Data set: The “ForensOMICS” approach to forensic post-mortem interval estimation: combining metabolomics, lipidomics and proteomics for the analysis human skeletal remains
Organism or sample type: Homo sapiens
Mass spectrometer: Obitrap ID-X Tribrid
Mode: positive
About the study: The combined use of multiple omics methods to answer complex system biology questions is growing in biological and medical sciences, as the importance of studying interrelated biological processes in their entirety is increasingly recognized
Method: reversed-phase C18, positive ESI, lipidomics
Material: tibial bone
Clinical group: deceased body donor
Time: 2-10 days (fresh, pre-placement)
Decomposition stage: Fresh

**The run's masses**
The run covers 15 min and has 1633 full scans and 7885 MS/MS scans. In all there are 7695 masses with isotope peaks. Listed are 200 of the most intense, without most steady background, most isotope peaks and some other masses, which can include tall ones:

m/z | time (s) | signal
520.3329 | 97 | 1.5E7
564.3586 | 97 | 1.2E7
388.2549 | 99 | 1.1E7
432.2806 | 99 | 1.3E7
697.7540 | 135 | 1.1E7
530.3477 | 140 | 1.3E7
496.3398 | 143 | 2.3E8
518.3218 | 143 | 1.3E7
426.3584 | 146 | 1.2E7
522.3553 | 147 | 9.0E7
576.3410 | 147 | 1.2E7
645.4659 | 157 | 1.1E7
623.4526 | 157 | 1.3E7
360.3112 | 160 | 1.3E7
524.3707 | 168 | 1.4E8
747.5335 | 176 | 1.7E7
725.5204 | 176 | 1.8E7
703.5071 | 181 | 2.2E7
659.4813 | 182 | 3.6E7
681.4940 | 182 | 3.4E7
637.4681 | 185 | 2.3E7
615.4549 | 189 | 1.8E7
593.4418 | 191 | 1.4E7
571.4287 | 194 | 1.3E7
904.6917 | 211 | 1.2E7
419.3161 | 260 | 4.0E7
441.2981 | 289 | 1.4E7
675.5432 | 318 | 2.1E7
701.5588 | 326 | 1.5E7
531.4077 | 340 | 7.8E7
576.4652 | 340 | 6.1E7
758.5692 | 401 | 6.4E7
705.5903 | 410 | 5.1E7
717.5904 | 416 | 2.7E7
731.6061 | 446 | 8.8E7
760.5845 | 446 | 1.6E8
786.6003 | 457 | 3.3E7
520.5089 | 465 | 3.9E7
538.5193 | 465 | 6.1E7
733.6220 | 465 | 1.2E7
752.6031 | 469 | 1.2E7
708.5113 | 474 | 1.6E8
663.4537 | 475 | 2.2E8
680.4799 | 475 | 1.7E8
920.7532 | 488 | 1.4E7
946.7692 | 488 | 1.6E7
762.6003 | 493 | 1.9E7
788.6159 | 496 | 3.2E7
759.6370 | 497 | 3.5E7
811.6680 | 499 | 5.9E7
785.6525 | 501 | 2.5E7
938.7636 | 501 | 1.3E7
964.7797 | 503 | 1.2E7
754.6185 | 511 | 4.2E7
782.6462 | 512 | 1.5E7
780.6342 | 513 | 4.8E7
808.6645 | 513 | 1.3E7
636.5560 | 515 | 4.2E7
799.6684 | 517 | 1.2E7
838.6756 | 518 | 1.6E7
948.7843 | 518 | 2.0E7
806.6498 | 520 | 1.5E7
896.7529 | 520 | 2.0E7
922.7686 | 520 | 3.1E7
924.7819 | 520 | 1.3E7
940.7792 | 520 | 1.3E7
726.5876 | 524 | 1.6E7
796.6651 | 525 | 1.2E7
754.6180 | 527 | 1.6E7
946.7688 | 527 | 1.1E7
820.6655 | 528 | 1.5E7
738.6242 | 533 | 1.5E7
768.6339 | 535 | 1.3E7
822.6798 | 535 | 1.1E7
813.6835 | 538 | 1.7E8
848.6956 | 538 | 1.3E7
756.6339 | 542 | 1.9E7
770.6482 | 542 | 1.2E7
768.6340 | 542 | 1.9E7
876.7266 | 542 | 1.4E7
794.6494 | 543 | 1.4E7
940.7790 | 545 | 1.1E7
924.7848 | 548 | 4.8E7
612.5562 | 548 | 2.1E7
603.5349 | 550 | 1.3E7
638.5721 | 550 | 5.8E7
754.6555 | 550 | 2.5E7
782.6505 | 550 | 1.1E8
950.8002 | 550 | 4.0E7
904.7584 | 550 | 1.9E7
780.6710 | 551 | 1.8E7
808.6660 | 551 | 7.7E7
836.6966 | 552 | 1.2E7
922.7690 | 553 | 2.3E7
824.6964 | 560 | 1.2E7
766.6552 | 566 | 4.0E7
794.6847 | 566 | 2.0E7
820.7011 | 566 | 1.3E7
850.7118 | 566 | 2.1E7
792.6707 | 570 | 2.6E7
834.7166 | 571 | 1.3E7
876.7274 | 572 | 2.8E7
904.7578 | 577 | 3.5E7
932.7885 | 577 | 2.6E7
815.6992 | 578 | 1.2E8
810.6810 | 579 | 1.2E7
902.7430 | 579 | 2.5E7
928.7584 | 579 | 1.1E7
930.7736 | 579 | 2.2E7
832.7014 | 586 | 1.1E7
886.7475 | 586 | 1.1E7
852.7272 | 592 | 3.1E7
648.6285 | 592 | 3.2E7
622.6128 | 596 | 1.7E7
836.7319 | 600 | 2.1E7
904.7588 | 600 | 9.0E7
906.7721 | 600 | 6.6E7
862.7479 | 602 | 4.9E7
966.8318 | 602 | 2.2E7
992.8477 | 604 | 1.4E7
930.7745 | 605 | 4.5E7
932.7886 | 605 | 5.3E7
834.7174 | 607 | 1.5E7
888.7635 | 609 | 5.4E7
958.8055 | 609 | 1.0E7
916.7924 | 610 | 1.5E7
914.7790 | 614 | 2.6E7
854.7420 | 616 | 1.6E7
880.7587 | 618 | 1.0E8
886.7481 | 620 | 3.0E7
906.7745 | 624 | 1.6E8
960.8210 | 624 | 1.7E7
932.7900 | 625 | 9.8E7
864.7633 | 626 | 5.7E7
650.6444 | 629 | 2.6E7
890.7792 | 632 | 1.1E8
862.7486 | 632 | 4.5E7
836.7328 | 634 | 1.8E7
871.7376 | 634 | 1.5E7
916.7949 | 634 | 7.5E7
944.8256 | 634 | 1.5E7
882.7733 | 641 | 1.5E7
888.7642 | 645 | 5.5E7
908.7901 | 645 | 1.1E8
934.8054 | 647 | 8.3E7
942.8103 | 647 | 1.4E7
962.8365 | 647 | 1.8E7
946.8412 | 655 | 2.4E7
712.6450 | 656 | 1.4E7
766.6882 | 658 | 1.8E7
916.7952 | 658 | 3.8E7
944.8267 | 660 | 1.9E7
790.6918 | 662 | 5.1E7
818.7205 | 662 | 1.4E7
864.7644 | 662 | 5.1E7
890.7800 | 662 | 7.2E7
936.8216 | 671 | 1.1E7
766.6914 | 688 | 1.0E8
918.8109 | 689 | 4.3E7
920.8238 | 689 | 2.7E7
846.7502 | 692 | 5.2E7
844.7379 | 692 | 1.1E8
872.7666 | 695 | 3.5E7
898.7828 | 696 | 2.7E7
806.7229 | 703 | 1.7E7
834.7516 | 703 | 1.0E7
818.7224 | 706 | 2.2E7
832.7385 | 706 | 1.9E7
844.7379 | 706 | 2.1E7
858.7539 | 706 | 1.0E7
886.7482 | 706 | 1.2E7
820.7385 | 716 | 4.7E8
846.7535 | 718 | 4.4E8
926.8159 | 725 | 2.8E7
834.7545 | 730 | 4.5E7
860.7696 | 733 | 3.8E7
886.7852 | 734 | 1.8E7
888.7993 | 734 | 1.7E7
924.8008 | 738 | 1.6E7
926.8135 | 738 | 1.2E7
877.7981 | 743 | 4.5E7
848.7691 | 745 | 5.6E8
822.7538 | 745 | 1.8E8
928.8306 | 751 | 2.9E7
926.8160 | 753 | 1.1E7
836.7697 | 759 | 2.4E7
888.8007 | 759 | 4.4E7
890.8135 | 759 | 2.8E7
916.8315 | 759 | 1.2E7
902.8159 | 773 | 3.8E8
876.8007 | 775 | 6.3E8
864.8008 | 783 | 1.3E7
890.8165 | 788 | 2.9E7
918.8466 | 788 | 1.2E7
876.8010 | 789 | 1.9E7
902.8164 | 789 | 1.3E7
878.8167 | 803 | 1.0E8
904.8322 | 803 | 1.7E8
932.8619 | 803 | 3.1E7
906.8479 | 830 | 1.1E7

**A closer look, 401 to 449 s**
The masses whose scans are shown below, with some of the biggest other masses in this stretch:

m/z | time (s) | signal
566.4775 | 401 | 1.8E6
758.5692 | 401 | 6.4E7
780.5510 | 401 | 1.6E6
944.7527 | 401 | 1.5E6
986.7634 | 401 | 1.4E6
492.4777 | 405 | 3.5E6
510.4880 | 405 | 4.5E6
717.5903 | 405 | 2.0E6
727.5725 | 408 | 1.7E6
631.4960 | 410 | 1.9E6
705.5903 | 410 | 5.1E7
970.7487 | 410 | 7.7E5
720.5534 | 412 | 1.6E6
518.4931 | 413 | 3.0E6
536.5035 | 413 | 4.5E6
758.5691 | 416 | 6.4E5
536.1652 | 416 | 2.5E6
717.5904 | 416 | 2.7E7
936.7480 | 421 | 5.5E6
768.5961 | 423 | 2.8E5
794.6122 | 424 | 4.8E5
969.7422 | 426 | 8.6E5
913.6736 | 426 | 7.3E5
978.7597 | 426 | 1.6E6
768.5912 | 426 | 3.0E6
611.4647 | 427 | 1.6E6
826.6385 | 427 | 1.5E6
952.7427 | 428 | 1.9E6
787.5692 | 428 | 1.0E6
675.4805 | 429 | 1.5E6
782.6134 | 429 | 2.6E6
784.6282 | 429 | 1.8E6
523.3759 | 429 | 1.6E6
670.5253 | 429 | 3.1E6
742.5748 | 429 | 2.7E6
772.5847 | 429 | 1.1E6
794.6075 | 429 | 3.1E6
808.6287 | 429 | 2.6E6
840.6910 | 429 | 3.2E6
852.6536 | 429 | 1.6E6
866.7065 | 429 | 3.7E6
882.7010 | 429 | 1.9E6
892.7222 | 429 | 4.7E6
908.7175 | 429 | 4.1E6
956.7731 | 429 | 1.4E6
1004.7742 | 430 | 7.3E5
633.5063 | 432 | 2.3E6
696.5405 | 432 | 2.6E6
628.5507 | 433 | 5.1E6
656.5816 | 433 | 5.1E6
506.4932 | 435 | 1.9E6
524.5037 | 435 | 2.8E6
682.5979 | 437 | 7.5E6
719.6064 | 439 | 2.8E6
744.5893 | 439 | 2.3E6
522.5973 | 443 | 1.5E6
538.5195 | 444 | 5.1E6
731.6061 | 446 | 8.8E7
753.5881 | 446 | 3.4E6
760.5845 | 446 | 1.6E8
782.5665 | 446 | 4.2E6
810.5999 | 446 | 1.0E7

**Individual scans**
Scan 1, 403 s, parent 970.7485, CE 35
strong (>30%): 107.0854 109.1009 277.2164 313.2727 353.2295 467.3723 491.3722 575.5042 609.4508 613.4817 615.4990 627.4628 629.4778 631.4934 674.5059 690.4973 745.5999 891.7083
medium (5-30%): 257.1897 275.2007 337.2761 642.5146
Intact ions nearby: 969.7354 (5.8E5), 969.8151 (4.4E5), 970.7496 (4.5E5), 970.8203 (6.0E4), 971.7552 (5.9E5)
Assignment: Low-mass fragments fit 109.1009 C8H13+, 107.0854 C8H11+.

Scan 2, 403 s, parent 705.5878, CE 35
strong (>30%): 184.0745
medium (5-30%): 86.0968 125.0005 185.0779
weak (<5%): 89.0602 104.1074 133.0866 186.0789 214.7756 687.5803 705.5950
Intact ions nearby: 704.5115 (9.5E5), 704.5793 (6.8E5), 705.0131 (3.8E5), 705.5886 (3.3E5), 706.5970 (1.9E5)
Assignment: Assigned ions: 125.0005 C2H6O4P+, 86.0968 C5H12N+. The ion is C39H82N2O6P+. Estimated probability 1.00. Likely class: Sphingolipids.

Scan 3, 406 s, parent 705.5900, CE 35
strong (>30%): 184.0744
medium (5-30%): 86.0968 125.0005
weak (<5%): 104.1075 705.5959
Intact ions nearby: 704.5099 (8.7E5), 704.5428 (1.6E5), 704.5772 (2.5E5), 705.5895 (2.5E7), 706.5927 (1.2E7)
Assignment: The ion is C39H82N2O6P+. Estimated probability 1.00.

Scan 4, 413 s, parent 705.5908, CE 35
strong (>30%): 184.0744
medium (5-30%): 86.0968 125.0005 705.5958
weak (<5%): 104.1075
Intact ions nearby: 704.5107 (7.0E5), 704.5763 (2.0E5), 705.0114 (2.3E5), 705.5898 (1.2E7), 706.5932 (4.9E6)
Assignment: Assigned product ions: 125.0005 C2H6O4P+, 86.0968 C5H12N+. The ion is C39H82N2O6P+. Estimated probability 1.00. Likely class: Sphingolipids.

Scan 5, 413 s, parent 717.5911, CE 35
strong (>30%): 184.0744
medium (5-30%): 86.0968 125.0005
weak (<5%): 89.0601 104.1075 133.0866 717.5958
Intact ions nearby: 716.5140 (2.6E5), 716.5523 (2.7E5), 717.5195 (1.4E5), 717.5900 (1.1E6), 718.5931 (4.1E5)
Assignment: Peaks explained: 125.0005 C2H6O4P+, 86.0968 C5H12N+. [M+H]+ of SM 35:1;O2, C40H81N2O6P (rule-based lipid annotation).

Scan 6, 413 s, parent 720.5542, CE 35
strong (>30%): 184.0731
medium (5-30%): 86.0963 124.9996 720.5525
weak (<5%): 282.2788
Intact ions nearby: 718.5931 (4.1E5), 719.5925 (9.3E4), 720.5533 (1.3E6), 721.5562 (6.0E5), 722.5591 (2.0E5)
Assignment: The ion is C39H79NO8P+. Estimated probability 1.00.

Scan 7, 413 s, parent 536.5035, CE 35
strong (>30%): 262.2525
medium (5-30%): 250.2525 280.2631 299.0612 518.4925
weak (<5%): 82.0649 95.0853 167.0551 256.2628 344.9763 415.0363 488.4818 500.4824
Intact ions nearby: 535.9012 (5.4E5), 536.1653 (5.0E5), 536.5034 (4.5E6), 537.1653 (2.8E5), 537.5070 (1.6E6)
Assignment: Neutral losses: H2O to 518.4925. A weak lead: Cer 34:2;O2, C34H65NO3, [M+H]+. Estimated probability 0.52.

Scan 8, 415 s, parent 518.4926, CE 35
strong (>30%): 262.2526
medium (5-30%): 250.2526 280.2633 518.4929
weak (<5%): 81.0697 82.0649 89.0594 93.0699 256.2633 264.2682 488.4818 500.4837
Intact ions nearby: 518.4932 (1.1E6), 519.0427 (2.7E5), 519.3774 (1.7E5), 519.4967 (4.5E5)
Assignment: Comes out with scan 7, and together they fit one molecule, C34H65NO3, as [M+H]+ there and [M+H-H2O]+ here. That would make the ion C34H64NO2+.

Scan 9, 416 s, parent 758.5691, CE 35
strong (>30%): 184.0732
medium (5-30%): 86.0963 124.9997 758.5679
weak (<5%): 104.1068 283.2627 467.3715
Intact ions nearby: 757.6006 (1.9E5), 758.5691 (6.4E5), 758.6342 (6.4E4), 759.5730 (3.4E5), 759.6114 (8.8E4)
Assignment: PC 34:2, C42H80NO8P, [M+H]+; phosphatidylcholine by its class-specific fragments.

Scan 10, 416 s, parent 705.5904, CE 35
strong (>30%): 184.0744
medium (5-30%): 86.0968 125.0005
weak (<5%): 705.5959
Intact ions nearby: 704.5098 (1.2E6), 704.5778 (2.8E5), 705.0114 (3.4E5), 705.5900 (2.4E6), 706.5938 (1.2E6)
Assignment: Fragments: 125.0005 C2H6O4P+, 86.0968 C5H12N+. The ion is C39H82N2O6P+. Estimated probability 1.00. Likely class: Sphingolipids.

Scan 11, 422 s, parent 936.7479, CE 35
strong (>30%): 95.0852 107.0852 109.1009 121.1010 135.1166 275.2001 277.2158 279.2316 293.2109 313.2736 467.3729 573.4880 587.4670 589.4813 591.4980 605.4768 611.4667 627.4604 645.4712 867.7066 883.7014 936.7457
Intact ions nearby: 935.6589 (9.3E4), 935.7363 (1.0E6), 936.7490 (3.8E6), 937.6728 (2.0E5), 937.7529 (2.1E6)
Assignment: Best ion formula, uncertain: C55H102NO10+. Estimated probability 0.65.

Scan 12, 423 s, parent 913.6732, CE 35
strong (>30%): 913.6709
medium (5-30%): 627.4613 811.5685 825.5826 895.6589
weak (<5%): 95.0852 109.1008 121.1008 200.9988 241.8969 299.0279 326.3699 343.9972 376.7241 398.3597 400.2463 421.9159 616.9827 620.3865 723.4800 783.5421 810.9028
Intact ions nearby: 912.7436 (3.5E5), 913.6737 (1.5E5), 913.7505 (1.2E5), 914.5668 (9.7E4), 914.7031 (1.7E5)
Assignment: Neutral losses: H2O to 895.6589. Low-mass fragments fit 121.1008 C9H13+, 109.1008 C8H13+, 95.0852 C7H11+.

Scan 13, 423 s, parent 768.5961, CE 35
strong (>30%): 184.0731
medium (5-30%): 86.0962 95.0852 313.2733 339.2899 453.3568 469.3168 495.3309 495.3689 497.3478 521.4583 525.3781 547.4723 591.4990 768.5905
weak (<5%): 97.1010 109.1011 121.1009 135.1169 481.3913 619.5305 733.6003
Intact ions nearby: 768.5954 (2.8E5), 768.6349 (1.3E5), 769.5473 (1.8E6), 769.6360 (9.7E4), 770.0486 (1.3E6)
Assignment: Low-mass fragments fit 95.0852 C7H11+, 86.0962 C5H12N+.

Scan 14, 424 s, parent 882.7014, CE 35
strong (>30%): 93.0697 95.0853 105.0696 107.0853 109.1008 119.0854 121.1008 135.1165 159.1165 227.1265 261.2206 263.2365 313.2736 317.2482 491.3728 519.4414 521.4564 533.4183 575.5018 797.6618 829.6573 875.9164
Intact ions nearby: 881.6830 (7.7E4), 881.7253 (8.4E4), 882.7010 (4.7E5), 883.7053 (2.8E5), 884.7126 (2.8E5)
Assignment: Low-mass fragments fit 121.1008 C9H13+, 109.1008 C8H13+, 107.0853 C8H11+, 95.0853 C7H11+, 93.0697 C7H9+.

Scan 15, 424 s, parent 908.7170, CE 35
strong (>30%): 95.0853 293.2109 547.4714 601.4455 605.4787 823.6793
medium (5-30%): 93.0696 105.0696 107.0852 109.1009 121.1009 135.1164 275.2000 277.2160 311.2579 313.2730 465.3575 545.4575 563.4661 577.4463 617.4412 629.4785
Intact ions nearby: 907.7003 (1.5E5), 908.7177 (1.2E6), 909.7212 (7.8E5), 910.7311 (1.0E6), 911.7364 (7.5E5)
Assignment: Low-mass fragments fit 135.1164 C10H15+, 109.1009 C8H13+, 107.0852 C8H11+, 95.0853 C7H11+, 93.0696 C7H9+.

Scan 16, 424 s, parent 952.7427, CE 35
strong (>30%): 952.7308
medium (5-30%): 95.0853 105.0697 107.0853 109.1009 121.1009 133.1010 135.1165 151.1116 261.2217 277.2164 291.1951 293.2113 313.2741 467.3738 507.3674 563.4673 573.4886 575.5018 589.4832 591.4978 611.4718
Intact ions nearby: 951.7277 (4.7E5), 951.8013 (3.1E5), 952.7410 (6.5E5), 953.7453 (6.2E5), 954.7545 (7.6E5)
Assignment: Low-mass fragments fit 151.1116 C10H15O+, 121.1009 C9H13+, 109.1009 C8H13+, 107.0853 C8H11+, 95.0853 C7H11+.

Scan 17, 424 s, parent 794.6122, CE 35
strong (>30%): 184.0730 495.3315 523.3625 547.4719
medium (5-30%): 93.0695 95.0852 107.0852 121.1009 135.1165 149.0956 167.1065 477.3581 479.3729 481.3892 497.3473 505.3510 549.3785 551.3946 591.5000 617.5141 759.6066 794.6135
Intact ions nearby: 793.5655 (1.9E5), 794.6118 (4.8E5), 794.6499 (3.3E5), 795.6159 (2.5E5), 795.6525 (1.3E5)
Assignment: Low-mass fragments fit 149.0956 C10H13O+, 135.1165 C10H15+, 121.1009 C9H13+, 95.0852 C7H11+, 93.0695 C7H9+.

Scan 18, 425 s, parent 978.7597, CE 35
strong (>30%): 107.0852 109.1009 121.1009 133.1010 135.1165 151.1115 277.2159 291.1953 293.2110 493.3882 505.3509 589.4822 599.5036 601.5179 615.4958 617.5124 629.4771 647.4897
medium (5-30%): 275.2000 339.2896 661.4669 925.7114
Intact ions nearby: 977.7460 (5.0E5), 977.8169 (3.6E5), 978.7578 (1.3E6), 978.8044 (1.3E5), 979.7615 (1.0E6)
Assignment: Low-mass fragments fit 151.1115 C10H15O+, 135.1165 C10H15+, 121.1009 C9H13+, 109.1009 C8H13+, 107.0852 C8H11+.

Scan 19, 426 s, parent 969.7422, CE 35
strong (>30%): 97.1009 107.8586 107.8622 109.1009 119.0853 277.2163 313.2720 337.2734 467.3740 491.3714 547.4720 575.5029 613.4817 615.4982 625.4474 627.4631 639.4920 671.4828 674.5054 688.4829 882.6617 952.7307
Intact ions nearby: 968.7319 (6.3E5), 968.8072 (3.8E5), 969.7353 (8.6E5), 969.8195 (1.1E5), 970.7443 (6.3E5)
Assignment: Low-mass fragments fit 119.0853 C9H11+, 109.1009 C8H13+, 97.1009 C7H13+.

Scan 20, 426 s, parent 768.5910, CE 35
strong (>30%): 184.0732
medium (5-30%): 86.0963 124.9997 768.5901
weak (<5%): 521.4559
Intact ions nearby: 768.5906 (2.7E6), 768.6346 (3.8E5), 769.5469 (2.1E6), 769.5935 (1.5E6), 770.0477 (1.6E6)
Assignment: Lipid PC O-36:4 (C44H82NO7P, [M+H]+); chains and positions are not fixed. Estimated probability 0.93.

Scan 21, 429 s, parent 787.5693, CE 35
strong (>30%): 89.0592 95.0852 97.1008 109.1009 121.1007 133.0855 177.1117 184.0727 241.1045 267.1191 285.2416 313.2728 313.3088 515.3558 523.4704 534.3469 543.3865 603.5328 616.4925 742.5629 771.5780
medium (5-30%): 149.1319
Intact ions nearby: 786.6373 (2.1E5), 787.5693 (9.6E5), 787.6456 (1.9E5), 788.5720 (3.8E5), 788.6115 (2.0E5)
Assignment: Low-mass fragments fit 133.0855 C6H13O3+, 121.1007 C9H13+, 97.1008 C7H13+, 95.0852 C7H11+, 89.0592 C4H9O2+.

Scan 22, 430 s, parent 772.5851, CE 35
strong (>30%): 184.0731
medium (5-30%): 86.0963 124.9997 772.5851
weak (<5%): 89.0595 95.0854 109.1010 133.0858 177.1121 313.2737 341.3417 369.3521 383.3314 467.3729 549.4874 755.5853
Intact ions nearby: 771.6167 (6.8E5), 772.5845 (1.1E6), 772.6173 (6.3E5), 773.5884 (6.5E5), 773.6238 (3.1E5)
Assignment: The ion is C43H83NO8P+. Estimated probability 1.00. Likely class: Glycerophospholipids.

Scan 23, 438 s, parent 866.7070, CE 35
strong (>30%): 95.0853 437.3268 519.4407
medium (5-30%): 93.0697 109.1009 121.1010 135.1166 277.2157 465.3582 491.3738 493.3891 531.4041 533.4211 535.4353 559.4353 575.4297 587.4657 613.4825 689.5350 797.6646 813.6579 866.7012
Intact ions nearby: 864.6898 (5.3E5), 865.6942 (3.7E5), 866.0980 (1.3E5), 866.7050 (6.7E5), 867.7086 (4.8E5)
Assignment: Low-mass fragments fit 135.1166 C10H15+, 121.1010 C9H13+, 109.1009 C8H13+, 95.0853 C7H11+, 93.0697 C7H9+.

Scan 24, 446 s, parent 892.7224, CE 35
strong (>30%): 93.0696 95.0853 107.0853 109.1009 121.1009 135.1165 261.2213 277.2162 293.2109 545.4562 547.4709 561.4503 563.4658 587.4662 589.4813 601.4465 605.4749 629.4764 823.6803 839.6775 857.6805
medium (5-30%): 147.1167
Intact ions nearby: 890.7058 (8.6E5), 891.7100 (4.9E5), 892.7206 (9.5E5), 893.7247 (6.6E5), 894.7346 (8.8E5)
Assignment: Low-mass fragments fit 135.1165 C10H15+, 121.1009 C9H13+, 109.1009 C8H13+, 95.0853 C7H11+, 93.0696 C7H9+.

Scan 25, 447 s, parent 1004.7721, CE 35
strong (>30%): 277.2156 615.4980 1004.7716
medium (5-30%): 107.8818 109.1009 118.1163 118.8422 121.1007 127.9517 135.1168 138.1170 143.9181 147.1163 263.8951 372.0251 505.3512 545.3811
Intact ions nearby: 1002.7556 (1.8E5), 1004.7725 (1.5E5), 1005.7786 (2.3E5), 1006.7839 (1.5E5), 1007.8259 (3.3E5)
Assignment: Low-mass fragments fit 147.1163 C11H15+, 135.1168 C10H15+, 121.1007 C9H13+, 109.1009 C8H13+.

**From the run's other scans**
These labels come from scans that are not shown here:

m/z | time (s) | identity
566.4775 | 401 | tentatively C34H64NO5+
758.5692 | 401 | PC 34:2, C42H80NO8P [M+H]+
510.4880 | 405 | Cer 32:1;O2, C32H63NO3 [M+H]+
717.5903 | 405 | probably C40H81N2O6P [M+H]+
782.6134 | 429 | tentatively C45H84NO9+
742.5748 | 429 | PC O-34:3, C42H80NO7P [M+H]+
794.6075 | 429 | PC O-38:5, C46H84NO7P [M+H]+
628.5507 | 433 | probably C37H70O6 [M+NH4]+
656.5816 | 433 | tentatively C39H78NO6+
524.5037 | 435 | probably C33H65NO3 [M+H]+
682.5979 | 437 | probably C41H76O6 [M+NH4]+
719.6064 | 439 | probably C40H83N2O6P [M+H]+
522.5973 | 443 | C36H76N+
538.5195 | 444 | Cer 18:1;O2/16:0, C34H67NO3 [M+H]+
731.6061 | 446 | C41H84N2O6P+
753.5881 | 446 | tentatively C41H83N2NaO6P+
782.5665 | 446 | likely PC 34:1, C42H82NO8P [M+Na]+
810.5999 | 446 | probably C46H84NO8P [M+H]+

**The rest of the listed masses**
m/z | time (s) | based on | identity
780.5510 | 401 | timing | probably [M+Na]+ of the molecule that gives 758.5692 (PC 34:2)
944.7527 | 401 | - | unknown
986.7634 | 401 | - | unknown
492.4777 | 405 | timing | probably [M+H-H2O]+ of the molecule that gives 510.4880 (Cer 32:1;O2)
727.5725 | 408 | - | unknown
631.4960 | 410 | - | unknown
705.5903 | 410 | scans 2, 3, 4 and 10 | C39H82N2O6P+
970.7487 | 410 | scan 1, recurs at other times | unknown (perhaps background, or a peak's tail)
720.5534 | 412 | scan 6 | C39H79NO8P+
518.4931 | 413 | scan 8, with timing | probably [M+H-H2O]+ of the molecule that gives 536.5035 (tentatively Cer 34:2;O2)
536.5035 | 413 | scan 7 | tentatively Cer 34:2;O2, C34H65NO3 [M+H]+
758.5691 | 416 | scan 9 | PC 34:2, C42H80NO8P [M+H]+
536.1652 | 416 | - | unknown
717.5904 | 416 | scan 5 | SM 35:1;O2, C40H81N2O6P [M+H]+
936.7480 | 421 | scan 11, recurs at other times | tentatively C55H102NO10+ (perhaps background, or a peak's tail)
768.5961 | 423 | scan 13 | unknown
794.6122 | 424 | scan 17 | unknown
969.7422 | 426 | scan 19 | unknown
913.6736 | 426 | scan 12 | unknown
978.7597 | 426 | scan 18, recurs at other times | unknown (perhaps background, or a peak's tail)
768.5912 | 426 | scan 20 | PC O-36:4, C44H82NO7P [M+H]+
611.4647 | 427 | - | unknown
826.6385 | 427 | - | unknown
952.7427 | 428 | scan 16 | unknown
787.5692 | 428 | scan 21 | unknown
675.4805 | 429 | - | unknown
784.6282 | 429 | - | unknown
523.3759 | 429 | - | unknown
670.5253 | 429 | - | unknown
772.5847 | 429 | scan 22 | C43H83NO8P+
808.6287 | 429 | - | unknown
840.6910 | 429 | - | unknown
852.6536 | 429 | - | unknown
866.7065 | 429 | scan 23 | unknown
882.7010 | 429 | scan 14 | unknown
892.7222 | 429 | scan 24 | unknown
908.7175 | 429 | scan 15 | unknown
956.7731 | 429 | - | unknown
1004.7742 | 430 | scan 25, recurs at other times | unknown (perhaps background, or a peak's tail)
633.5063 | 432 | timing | probably [M+Na]+ of the molecule that gives 628.5507 (C37H70O6)
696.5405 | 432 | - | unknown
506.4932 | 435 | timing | probably [M+H-H2O]+ of the molecule that gives 524.5037 (C33H65NO3)
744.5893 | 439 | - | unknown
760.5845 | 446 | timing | probably [M+H]+ of the molecule that gives 782.5665 (likely PC 34:1)

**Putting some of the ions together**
- At 401 s, 2 masses probably come from one molecule, PC 34:2 (C42H80NO8P): 758.5692 [M+H]+ and 780.5510 [M+Na]+.
- At 405 s, 2 masses probably come from one molecule, Cer 32:1;O2 (C32H63NO3): 510.4880 [M+H]+ and 492.4777 [M+H-H2O]+.
- At 413 s, 2 masses probably come from one molecule, tentatively Cer 34:2;O2 (C34H65NO3): 536.5035 [M+H]+ and 518.4931 [M+H-H2O]+.
- At 433 s, 2 masses probably come from one molecule, C37H70O6: 628.5507 [M+NH4]+ and 633.5063 [M+Na]+.
- At 435 s, 2 masses probably come from one molecule, C33H65NO3: 524.5037 [M+H]+ and 506.4932 [M+H-H2O]+.
- At 446 s, 2 masses probably come from one molecule, likely PC 34:1 (C42H82NO8P): 782.5665 [M+Na]+ and 760.5845 [M+H]+.